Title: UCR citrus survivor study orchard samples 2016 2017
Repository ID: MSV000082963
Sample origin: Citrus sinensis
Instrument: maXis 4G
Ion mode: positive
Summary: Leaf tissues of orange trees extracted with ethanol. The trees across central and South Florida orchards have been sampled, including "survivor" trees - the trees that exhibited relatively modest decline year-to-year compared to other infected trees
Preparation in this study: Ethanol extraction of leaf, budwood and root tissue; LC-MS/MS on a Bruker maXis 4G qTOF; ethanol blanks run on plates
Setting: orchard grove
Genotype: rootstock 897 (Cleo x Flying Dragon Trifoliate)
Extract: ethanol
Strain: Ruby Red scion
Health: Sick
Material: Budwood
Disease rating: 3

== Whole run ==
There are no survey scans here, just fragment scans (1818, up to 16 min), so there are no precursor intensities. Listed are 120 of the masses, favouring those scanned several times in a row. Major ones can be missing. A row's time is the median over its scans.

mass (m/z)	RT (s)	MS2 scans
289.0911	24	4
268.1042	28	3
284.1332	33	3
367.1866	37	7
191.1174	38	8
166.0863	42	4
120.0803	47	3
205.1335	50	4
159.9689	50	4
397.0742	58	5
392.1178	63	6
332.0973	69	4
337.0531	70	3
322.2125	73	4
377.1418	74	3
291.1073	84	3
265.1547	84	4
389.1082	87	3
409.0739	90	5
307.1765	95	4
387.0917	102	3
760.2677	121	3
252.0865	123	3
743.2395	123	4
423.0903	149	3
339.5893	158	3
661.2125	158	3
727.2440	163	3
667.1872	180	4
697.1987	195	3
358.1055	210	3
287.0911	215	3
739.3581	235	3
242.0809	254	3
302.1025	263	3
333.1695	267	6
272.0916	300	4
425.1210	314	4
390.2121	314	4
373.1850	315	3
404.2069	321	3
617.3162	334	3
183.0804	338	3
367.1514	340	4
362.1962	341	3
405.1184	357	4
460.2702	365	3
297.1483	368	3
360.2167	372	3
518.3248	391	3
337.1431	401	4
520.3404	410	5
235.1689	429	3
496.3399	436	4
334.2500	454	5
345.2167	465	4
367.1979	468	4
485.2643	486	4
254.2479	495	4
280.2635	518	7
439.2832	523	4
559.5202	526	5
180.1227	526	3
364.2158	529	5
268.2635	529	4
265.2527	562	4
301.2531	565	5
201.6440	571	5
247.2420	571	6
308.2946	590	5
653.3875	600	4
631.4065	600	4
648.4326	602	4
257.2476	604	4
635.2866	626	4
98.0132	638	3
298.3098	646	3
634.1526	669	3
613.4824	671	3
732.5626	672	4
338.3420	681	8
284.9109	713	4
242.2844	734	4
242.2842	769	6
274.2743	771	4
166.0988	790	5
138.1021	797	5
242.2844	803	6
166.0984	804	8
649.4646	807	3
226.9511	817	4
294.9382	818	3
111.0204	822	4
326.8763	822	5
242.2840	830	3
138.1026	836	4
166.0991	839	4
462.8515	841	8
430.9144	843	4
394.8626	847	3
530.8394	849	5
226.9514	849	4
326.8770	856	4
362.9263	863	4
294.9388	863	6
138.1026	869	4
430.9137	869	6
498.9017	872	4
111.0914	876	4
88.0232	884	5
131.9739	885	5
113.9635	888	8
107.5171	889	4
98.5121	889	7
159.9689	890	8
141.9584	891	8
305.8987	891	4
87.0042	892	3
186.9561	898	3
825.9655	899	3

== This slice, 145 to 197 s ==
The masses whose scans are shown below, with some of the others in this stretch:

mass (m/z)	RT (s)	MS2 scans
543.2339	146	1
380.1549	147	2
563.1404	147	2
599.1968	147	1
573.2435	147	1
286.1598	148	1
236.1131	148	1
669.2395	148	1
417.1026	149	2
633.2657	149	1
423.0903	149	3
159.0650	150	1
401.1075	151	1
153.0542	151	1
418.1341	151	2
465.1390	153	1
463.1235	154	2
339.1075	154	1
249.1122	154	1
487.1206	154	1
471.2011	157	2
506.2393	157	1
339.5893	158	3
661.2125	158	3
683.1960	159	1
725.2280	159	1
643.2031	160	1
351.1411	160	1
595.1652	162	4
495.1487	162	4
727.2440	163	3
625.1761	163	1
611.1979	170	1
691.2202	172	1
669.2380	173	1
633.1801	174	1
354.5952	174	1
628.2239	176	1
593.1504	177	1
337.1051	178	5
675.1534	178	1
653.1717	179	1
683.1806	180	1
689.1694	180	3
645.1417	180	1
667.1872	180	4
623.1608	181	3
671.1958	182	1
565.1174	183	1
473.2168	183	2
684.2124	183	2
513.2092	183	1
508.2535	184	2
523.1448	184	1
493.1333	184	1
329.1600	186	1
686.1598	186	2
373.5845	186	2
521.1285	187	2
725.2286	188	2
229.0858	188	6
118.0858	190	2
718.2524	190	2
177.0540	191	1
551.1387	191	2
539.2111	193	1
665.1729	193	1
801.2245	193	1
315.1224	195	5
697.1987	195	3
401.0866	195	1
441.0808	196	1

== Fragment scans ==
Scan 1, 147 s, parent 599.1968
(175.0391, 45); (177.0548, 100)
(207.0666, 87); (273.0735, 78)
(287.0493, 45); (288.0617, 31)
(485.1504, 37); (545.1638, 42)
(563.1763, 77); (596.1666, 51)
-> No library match. No formula scored well. Neutral losses: 2 H2O to 563.1763, 3 H2O to 545.1638.

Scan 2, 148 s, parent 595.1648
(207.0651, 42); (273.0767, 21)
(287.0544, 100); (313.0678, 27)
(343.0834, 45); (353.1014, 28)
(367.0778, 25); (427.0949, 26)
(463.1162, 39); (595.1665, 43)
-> Ion formula C27H31O15+; adduct and structure open. A better scan would help confirm this.

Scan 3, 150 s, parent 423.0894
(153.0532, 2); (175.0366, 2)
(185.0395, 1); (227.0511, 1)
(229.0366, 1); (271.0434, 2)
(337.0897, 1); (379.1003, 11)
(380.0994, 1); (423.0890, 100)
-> Ion C17H20NaO11+, likely [M+Na]+ of C17H20O11; structure open. Confidence 0.94.
Peak formulas, by exact mass: 175.0366: C8H8NaO3+; 271.0434: C11H11O8+; 337.0897: C14H18NaO8+ loss of C3H2O3; 379.1003: C16H20NaO9+ loss of CO2; 423.0890: C17H20NaO11+ (precursor)
Chance of each structure for C17H20O11 [M+Na]+: 21% COC(=O)c1ccccc1OC1OC(COC(=O)CC(=O)O)C(O)C(O)C1O (in silico); 79% none of these

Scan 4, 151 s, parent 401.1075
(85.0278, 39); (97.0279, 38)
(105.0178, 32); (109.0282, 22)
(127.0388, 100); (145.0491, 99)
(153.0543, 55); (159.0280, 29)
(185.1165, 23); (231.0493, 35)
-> Elutes with scan 3, and together they fit one molecule, C17H20O11, as [M+Na]+ there and [M+H]+ here. The ion is then C17H21O11+.
Peak formulas, by exact mass: 85.0278: C4H5O2+; 97.0279: C5H5O2+; 105.0178: C3H5O4+; 109.0282: C6H5O2+; 127.0388: C6H7O3+; 145.0491: C6H9O4+; 153.0543: C8H9O3+; 159.0280: C6H7O5+; 185.1165: C10H17O3+; 231.0493: C9H11O7+
Chance of each structure for C17H20O11 [M+H]+: 18% COC(=O)c1ccccc1OC1OC(COC(=O)CC(=O)O)C(O)C(O)C1O (in silico); 82% none of these

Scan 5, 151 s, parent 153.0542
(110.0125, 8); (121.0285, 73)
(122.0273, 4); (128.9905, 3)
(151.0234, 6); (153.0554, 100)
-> Ion formula C8H9O3+; adduct and structure open. Possibly formed in the source. Confidence 0.92.
Peak formulas, by exact mass: 121.0285: C7H5O2+ loss of CH4O; 153.0554: C8H9O3+ (precursor)

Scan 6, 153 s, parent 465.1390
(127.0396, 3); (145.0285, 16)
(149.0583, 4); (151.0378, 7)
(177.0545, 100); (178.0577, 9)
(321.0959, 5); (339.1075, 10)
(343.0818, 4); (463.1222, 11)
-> Ion C22H25O11+, likely [M+H]+ of C22H24O11; structure open. Confidence 1.00.
Peak formulas, by exact mass: 145.0285: C9H5O2+; 151.0378: C8H7O3+; 177.0545: C10H9O3+; 321.0959: C16H17O7+; 339.1075: C16H19O8+
Chance of each structure for C22H24O11 [M+H]+: 49% COc1cc(C=CC(=O)OCC2OC(Oc3c(C)occc3=O)C(O)C(O)C2O)ccc1O; 51% none of these

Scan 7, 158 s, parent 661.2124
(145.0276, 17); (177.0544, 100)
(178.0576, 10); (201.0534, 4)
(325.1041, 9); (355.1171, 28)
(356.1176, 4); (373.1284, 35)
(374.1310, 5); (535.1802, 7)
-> Ion formula C32H37O15+; adduct and structure open. Confidence 0.98.
Peak formulas, by exact mass: 145.0276: C9H5O2+; 177.0544: C10H9O3+; 201.0534: C12H9O3+; 355.1171: C20H19O6+; 373.1284: C20H21O7+; 535.1802: C26H31O12+

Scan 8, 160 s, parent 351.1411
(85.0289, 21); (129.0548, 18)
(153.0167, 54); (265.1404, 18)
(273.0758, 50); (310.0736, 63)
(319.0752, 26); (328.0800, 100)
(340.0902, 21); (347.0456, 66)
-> Tentative composition C16H24NaO7+. A better scan would help confirm this. Much of the strong signal is not assigned to this ion.

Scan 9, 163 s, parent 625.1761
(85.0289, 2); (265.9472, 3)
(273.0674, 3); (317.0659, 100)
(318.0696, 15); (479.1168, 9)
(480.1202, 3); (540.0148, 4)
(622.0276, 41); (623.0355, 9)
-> Ion formula C28H33O16+; adduct and structure open. A better scan would help confirm this. Confidence 0.97.
Peak formulas, by exact mass: 317.0659: C16H13O7+; 479.1168: C22H23O12+

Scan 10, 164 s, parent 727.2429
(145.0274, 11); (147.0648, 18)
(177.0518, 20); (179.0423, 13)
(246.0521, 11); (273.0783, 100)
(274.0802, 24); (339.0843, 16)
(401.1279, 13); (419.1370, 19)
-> Ion formula C33H43O18+; adduct and structure open. A better scan would help confirm this.

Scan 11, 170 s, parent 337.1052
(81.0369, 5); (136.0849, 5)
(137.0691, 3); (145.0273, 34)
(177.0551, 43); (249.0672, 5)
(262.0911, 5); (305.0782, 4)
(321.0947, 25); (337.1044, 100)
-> Tentative composition C18H18NaO5+. Possibly formed in the source. Confidence 0.73.
Peak formulas, by exact mass: 145.0273: C9H5O2+; 177.0551: C10H9O3+; 305.0782: C17H14NaO4+ loss of CH4O; 337.1044: C18H18NaO5+ (precursor)

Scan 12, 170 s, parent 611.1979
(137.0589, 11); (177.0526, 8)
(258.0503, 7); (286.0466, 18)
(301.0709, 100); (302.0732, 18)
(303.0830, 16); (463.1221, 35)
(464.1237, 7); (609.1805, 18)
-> Likely Hesperidin, COc1ccc(C2CC(=O)c3c(O)cc(OC4OC(COC5OC(C)C(O)C(O)C5O)C(O)C(O)C4O)cc3O2)cc1O or a close isomer (C28H34O15, [M+H]+). Confidence 0.80.
Peak formulas, by exact mass: 137.0589: C8H9O2+; 286.0466: C15H10O6+•; 301.0709: C16H13O6+; 463.1221: C22H23O11+
Chance of each structure for C28H34O15 [M+H]+: 34% Hesperidin, COc1ccc(C2CC(=O)c3c(O)cc(OC4OC(COC5OC(C)C(O)C(O)C5O)C(O)C(O)C4O)cc3O2)cc1O; 4% Neohesperidin, COc1ccc(C2CC(=O)c3c(O)cc(OC4OC(CO)C(O)C(O)C4OC4OC(C)C(O)C(O)C4O)cc3O2)cc1O; 4% Clematin, COc1cc(C2CC(=O)c3c(O)cc(OC4OC(COC5OC(C)C(O)C(O)C5O)C(O)C(O)C4O)cc3O2)ccc1O; 4% COc1ccc(C=CC(=O)c2c(O)cc(OC3OC(CO)C(O)C(O)C3OC3OC(C)C(O)C(O)C3O)cc2O)cc1O; 54% none of these

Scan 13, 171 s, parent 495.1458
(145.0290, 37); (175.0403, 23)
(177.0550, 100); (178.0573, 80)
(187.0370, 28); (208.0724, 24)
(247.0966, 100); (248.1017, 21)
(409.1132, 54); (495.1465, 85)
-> Tentative composition C21H28NaO12+. A better scan would help confirm this. Confidence 0.80.
Peak formulas, by exact mass: 145.0290: C9H5O2+; 177.0550: C10H9O3+; 187.0370: C9H8NaO3+; 208.0724: C11H12O4+•; 247.0966: C14H15O4+; 409.1132: C19H21O10+; 495.1465: C21H28NaO12+ (precursor)
Chance of each structure for C21H28O12 [M+Na]+: 28% COc1cc(C=CC(=O)OCC2OC(OC(C)(C)C(=O)O)C(O)C(O)C2O)cc(OC)c1O; 72% none of these

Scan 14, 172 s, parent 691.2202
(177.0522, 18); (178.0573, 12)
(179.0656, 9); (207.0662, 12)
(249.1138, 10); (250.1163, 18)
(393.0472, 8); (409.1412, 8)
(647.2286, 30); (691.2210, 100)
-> Tentative composition C31H40NaO16+. A better scan would help confirm this.

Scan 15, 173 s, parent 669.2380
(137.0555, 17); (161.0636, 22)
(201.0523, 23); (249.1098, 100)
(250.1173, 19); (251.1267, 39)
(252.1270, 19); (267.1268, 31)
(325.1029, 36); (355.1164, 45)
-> Tentative composition C31H41O16+. A better scan would help confirm this.

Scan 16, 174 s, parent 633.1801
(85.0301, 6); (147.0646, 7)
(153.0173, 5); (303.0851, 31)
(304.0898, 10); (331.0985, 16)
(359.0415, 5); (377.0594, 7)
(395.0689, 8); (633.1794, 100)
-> Appears at about the same time as scan 12, and the two masses fit one molecule, C28H34O15, as [M+H]+ there and [M+Na]+ here. Likely Hesperidin, COc1ccc(C2CC(=O)c3c(O)cc(OC4OC(COC5OC(C)C(O)C(O)C5O)C(O)C(O)C4O)cc3O2)cc1O or a close isomer (C28H34O15, [M+Na]+). A better scan would help confirm this. Confidence 0.87.
Peak formulas, by exact mass: 147.0646: C6H11O4+; 153.0173: C7H5O4+; 303.0851: C16H15O6+; 331.0985: C12H20NaO9+; 359.0415: C8H16NaO14+; 633.1794: C28H34NaO15+ (precursor)
Chance of each structure for C28H34O15 [M+Na]+: 40% Hesperidin, COc1ccc(C2CC(=O)c3c(O)cc(OC4OC(COC5OC(C)C(O)C(O)C5O)C(O)C(O)C4O)cc3O2)cc1O; 8% COc1cc(C2Oc3cc(O)cc(O)c3C=C2OC2OC(COC3OC(C)C(O)C(O)C3O)C(O)C(O)C2O)ccc1O; 5% Neohesperidin, COc1ccc(C2CC(=O)c3c(O)cc(OC4OC(CO)C(O)C(O)C4OC4OC(C)C(O)C(O)C4O)cc3O2)cc1O; 5% COc1cc(C2CC(=O)c3c(O)cc(OC4OC(CO)C(O)C(O)C4OC4OC(C)C(O)C(O)C4O)cc3O2)ccc1O; 4% Clematin, COc1cc(C2CC(=O)c3c(O)cc(OC4OC(COC5OC(C)C(O)C(O)C5O)C(O)C(O)C4O)cc3O2)ccc1O; 38% none of these

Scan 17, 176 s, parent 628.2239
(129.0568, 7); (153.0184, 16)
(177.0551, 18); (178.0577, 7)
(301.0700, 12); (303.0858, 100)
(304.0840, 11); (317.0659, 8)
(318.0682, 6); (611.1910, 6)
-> [M+NH4]+ of C28H34O15. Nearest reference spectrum Hesperidin, COc1ccc(C2CC(=O)c3c(O)cc(OC4OC(COC5OC(C)C(O)C(O)C5O)C(O)C(O)C4O)cc3O2)cc1O; the fit is partial, so an isomer is as likely. The spectrum does not separate it from 7-[(2-O-alpha-L-Rhamnopyranosyl-beta-D-glucopyranosyl)oxy]-4',5-dihydroxy-3'-methoxyflavanone (COc1cc(C2CC(=O)c3c(O)cc(OC4OC(CO)C(O)C(O)C4OC4OC(C)C(O)C(O)C4O)cc3O2)ccc1O).
Peak formulas, by exact mass: 153.0184: C7H5O4+; 177.0551: C10H9O3+; 303.0858: C16H15O6+

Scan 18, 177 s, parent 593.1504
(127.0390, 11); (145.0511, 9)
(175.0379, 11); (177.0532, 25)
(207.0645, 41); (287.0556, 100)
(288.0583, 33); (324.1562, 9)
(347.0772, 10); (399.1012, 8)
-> Ion C27H29O15+, likely [M+H]+ of C27H28O15; structure open. Confidence 0.84. Likely class: Flavonoids.
Peak formulas, by exact mass: 127.0390: C6H7O3+; 175.0379: C10H7O3+; 207.0645: C11H11O4+; 287.0556: C15H11O6+

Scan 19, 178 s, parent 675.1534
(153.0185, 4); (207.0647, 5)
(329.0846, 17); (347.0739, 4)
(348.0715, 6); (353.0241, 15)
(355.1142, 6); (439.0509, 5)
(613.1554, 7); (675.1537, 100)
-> Ion C29H32NaO17+, likely [M+Na]+ of C29H32O17; structure open. Confidence 0.99.
Peak formulas, by exact mass: 153.0185: C7H5O4+; 207.0647: C11H11O4+; 329.0846: C12H18NaO9+; 347.0739: C15H16NaO8+; 355.1142: C18H20NaO6+; 439.0509: C18H15O13+; 675.1537: C29H32NaO17+ (precursor)
Chance of each structure for C29H32O17 [M+Na]+: 44% COc1cc(-c2oc3c(OC)c(O)cc(O)c3c(=O)c2OC2OC(COC(=O)CC(C)(O)CC(=O)O)C(O)C(O)C2O)ccc1O; 3% COc1cc(-c2oc3cc(O)c(OC)c(O)c3c(=O)c2OC2OC(COC(=O)CC(C)(O)COC=O)C(O)C(O)C2O)ccc1O (in silico); 53% none of these

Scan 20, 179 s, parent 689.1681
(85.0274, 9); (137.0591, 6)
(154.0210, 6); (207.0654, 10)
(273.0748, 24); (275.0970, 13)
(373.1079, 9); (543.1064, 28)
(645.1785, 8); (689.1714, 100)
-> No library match. No formula scored well. Neutral losses: CO2 to 645.1785.

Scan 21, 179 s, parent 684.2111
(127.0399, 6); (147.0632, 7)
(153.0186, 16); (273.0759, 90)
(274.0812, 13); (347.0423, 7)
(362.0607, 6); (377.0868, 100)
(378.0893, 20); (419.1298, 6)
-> Ion C30H38NO17+, likely [M+NH4]+ of C30H34O17; structure open. Confidence 0.83.
Peak formulas, by exact mass: 153.0186: C7H5O4+; 273.0759: C15H13O5+; 377.0868: C18H17O9+
Chance of each structure for C30H34O17 [M+NH4]+: 11% 6''-O-Malonylnaringin, CC1OC(OC2C(Oc3cc(O)c4c(c3)OC(c3ccc(O)cc3)CC4=O)OC(COC(=O)CC(=O)O)C(O)C2O)C(O)C(O)C1O; 4% CC1OC(Oc2ccc(C3CC(=O)c4c(O)cc(OC5OC(COC(=O)CC(=O)O)C(O)C(O)C5O)cc4O3)cc2)C(O)C(O)C1O (in silico); 85% none of these

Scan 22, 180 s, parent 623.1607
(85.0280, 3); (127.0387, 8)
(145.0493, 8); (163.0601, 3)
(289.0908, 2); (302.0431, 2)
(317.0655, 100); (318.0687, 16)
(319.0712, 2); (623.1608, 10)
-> [M+H]+ of C28H30O16; a weak lead is COc1cc(-c2oc3cc(O)cc(O)c3c(=O)c2OC2OC(COC(=O)CC(C)(O)CC(=O)O)C(O)C(O)C2O)ccc1O or something close to it. Confidence 0.57.
Peak formulas, by exact mass: 127.0387: C6H7O3+; 145.0493: C6H9O4+; 317.0655: C16H13O7+; 623.1608: C28H31O16+ (precursor)

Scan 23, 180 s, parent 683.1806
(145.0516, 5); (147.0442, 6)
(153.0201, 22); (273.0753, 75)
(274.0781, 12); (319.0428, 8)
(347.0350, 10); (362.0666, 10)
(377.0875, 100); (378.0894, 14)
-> Ion C30H35O18+, likely [M+H]+ of C30H34O18; structure open. Confidence 0.80. Likely class: Flavonoids.
Peak formulas, by exact mass: 147.0442: C9H7O2+; 273.0753: C15H13O5+; 377.0875: C18H17O9+

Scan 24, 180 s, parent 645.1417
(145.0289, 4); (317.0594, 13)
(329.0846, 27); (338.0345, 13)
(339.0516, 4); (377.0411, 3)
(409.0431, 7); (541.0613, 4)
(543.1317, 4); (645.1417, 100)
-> Comes out with scan 22, and together they fit one molecule, C28H30O16, as [M+H]+ there and [M+Na]+ here. So this ion is probably C28H30NaO16+.
Peak formulas, by exact mass: 145.0289: C9H5O2+; 329.0846: C12H18NaO9+; 339.0516: C9H16NaO12+; 645.1417: C28H30NaO16+ (precursor)

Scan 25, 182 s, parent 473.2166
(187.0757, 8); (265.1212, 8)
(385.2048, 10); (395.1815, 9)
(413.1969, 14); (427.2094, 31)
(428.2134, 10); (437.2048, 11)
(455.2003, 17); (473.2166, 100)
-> Ion C26H33O8+, likely [M+H]+ of C26H32O8; structure open.

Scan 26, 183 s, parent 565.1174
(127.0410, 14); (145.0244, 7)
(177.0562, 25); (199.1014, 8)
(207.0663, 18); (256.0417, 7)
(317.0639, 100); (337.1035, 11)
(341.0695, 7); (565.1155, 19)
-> Tentative composition C25H25O15+. A better scan would help confirm this.

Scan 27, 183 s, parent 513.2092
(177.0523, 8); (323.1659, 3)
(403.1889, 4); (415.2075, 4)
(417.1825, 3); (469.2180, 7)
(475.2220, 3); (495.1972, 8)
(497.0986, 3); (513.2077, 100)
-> Ion formula C26H34NaO9+; adduct and structure open.

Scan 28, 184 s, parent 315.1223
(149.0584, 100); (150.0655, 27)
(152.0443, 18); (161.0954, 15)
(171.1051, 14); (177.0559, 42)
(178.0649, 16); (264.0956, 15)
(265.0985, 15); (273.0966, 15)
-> Tentative composition C18H19O5+. Much of the strong signal is not assigned to this ion.

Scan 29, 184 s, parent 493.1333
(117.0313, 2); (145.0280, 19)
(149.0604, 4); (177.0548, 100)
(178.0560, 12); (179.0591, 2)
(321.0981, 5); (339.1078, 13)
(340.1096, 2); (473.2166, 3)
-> Tentative composition C23H25O12+. A better scan would help confirm this. Confidence 0.89.
Peak formulas, by exact mass: 145.0280: C9H5O2+; 149.0604: C9H9O2+; 177.0548: C10H9O3+; 339.1078: C16H19O8+

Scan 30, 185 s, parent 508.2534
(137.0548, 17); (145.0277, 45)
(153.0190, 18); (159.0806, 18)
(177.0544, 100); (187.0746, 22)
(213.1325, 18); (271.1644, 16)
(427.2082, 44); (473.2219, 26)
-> Ion formula C26H38NO9+; adduct and structure open. A better scan would help confirm this.

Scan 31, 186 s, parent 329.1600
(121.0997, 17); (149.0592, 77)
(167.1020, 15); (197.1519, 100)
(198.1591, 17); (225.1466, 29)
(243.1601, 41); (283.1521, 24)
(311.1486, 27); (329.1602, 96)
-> Tentative composition C16H25O7+. Another ion of the same compound would help confirm this.

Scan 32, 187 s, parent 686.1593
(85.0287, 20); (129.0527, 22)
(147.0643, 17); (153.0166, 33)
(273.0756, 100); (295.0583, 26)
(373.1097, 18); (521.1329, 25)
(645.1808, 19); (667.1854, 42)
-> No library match. No formula scored well. Fragments with one fitting formula: 85.0287 C4H5O2+.

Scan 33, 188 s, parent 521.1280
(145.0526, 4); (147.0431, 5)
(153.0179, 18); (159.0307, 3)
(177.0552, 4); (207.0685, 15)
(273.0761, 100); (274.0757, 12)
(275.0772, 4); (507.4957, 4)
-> Ion formula C24H25O13+; adduct and structure open. A better scan would help confirm this. Confidence 0.96.
Peak formulas, by exact mass: 147.0431: C9H7O2+; 153.0179: C7H5O4+; 273.0761: C15H13O5+

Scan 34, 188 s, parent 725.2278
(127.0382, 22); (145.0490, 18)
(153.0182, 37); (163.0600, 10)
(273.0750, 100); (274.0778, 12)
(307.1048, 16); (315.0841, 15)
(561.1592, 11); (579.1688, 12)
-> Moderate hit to Melitidin, CC(O)(CC(=O)O)CC(=O)OCC1OC(Oc2cc(O)c3c(c2)OC(c2ccc(O)cc2)CC3=O)C(OC2OC(C)C(O)C(O)C2O)C(O)C1O; C33H40O18 as [M+H]+. The formula is firmer than the structure.
Peak formulas, by exact mass: 127.0382: C6H7O3+; 145.0490: C6H9O4+; 153.0182: C7H5O4+; 163.0600: C6H11O5+; 273.0750: C15H13O5+; 561.1592: C27H29O13+; 579.1688: C27H31O14+

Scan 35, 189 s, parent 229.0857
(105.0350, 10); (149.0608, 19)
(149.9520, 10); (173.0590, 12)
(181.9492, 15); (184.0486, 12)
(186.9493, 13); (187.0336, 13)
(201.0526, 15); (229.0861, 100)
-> Ion formula C14H13O3+; adduct and structure open. A better scan would help confirm this.

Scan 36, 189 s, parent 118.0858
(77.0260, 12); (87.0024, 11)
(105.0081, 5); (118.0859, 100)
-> Tentative composition C5H12NO2+. A better scan would help confirm this.

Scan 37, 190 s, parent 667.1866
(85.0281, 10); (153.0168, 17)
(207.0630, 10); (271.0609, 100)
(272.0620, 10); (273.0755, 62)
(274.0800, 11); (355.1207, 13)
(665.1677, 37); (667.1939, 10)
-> Appears at about the same time as scan 21, and together they fit one molecule, C30H34O17, as [M+NH4]+ there and [M+H]+ here. So this ion is probably C30H35O17+.

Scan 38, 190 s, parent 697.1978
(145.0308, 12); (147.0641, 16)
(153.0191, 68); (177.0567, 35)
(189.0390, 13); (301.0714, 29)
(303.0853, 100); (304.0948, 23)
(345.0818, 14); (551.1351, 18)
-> Ion C31H37O18+, likely [M+H]+ of C31H36O18; structure open.

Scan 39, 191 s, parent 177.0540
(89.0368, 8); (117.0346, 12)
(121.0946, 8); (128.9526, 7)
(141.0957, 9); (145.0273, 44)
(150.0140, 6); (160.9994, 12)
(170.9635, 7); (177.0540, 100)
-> Ion C10H9O3+, likely [M+H]+ of C10H8O3; structure open.

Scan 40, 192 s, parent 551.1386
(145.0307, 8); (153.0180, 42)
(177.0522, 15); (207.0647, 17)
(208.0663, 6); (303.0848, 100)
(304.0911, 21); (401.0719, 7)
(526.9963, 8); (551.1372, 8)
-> Ion C25H27O14+, likely [M+H]+ of C25H26O14; structure open. A better scan would help confirm this. Confidence 0.76.
Peak formulas, by exact mass: 153.0180: C7H5O4+; 207.0647: C11H11O4+; 303.0848: C16H15O6+; 401.0719: C16H17O12+; 551.1372: C25H27O14+ (precursor)

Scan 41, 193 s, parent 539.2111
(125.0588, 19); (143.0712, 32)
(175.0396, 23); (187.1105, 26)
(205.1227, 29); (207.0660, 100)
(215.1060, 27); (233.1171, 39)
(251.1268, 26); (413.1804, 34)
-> Tentative composition C26H35O12+. A better scan would help confirm this.

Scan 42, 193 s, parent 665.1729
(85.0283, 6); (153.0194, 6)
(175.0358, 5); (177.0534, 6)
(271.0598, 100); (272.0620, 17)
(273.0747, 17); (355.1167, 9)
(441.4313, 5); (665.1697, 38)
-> [M+H]+ of C30H32O17; a weak lead is Apigenin 7-(6''-malonylneohesperidoside), CC1OC(OC2C(Oc3cc(O)c4c(=O)cc(-c5ccc(O)cc5)oc4c3)OC(COC(=O)CC(=O)O)C(O)C2O)C(O)C(O)C1O or something close to it. A better scan would help confirm this. Confidence 0.51.
Peak formulas, by exact mass: 85.0283: C4H5O2+; 271.0598: C15H11O5+; 273.0747: C15H13O5+; 355.1167: C20H19O6+; 665.1697: C30H33O17+ (precursor)
Chance of each structure for C30H32O17 [M+H]+: 37% Apigenin 7-(6''-malonylneohesperidoside), CC1OC(OC2C(Oc3cc(O)c4c(=O)cc(-c5ccc(O)cc5)oc4c3)OC(COC(=O)CC(=O)O)C(O)C2O)C(O)C(O)C1O; 63% none of these

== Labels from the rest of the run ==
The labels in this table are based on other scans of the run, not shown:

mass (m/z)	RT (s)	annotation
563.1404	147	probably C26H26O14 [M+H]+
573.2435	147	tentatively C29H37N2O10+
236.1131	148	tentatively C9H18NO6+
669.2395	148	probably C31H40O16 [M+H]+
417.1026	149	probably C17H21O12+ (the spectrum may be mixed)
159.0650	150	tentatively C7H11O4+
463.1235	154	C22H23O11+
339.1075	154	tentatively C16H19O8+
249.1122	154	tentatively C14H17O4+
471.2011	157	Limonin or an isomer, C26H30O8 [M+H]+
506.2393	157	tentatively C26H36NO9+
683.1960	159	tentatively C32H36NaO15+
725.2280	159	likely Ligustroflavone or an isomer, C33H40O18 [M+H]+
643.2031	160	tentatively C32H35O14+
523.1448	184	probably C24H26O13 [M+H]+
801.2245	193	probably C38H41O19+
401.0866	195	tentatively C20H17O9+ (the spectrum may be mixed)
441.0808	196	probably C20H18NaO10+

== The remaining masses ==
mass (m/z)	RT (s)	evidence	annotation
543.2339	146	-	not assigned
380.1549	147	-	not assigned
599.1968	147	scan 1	not assigned
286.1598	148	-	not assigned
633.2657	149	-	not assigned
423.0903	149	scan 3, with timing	probably [M+Na]+ of the molecule that gives 401.1075 (C17H20O11)
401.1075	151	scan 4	probably C17H20O11 [M+H]+
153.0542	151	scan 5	C8H9O3+
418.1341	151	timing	probably [M+NH4]+ of the molecule that gives 401.1075 (C17H20O11)
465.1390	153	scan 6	probably C22H24O11 [M+H]+
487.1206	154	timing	probably [M+Na]+ of the molecule that gives 465.1390 (C22H24O11)
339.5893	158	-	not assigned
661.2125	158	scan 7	C32H37O15+
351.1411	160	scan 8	tentatively C16H24NaO7+ (the spectrum may be mixed)
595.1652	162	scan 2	probably C27H31O15+
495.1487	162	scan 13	tentatively C21H28NaO12+
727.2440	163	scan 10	probably C33H43O18+
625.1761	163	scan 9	probably C28H33O16+
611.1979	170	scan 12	likely Hesperidin or an isomer, C28H34O15 [M+H]+
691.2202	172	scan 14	tentatively C31H40NaO16+
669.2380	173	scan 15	tentatively C31H41O16+
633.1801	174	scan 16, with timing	probably [M+Na]+ of the molecule that gives 611.1979 (likely Hesperidin or an isomer)
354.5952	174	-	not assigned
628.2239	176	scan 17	tentatively Hesperidin or an isomer, C28H34O15 [M+NH4]+
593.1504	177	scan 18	probably C27H28O15 [M+H]+
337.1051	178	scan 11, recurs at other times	tentatively C18H18NaO5+ (perhaps background, or a peak's tail)
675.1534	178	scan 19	probably C29H32O17 [M+Na]+
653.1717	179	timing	probably [M+H]+ of the molecule that gives 675.1534 (C29H32O17)
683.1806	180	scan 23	probably C30H34O18 [M+H]+
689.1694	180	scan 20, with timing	probably [M+Na]+ of the molecule that gives 667.1872 (C30H34O17)
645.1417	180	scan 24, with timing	probably [M+Na]+ of the molecule that gives 623.1608 (C28H30O16)
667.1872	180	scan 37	probably C30H34O17 [M+H]+
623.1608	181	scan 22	tentatively COc1cc(-c2oc3cc(O)cc(O)c3c(=O)c2OC2OC(COC(=O)CC(C)(O)CC(=O)O)C(O)C(O)C2O)ccc1O or an isomer, C28H30O16 [M+H]+
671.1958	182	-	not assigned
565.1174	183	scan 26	tentatively C25H25O15+
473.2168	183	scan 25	probably C26H32O8 [M+H]+
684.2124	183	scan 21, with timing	probably [M+NH4]+ of the molecule that gives 667.1872 (C30H34O17)
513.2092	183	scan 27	probably C26H34NaO9+
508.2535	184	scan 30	probably C26H38NO9+
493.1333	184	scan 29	tentatively C23H25O12+
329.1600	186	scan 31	tentatively C16H25O7+
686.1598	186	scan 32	not assigned
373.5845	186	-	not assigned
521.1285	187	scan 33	probably C24H25O13+
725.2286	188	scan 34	tentatively Melitidin or an isomer, C33H40O18 [M+H]+
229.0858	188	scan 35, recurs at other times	probably C14H13O3+ (perhaps background, or a peak's tail)
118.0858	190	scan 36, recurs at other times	tentatively C5H12NO2+ (perhaps background, or a peak's tail)
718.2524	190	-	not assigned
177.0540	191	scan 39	probably C10H8O3 [M+H]+
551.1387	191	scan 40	probably C25H26O14 [M+H]+
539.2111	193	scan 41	tentatively C26H35O12+
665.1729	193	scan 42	tentatively Apigenin 7-(6''-malonylneohesperidoside) or an isomer, C30H32O17 [M+H]+
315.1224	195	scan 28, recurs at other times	tentatively C18H19O5+ (the spectrum may be mixed) (perhaps background, or a peak's tail)
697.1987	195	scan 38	probably C31H36O18 [M+H]+

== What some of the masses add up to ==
- At 151 s, 3 masses probably come from one molecule, C17H20O11: 401.1075 [M+H]+, 423.0903 [M+Na]+ and 418.1341 [M+NH4]+.
- At 153 s, 2 masses probably come from one molecule, C22H24O11: 465.1390 [M+H]+ and 487.1206 [M+Na]+.
- At 170 s, 2 masses probably come from one molecule, likely Hesperidin or an isomer (C28H34O15): 611.1979 [M+H]+ and 633.1801 [M+Na]+.
- At 178 s, 2 masses probably come from one molecule, C29H32O17: 675.1534 [M+Na]+ and 653.1717 [M+H]+.
- At 180 s, 3 masses probably come from one molecule, C30H34O17: 667.1872 [M+H]+, 689.1694 [M+Na]+ and 684.2124 [M+NH4]+.
- At 181 s, 2 masses probably come from one molecule, tentatively COc1cc(-c2oc3cc(O)cc(O)c3c(=O)c2OC2OC(COC(=O)CC(C)(O)CC(=O)O)C(O)C(O)C2O)ccc1O or an isomer (C28H30O16): 623.1608 [M+H]+ and 645.1417 [M+Na]+.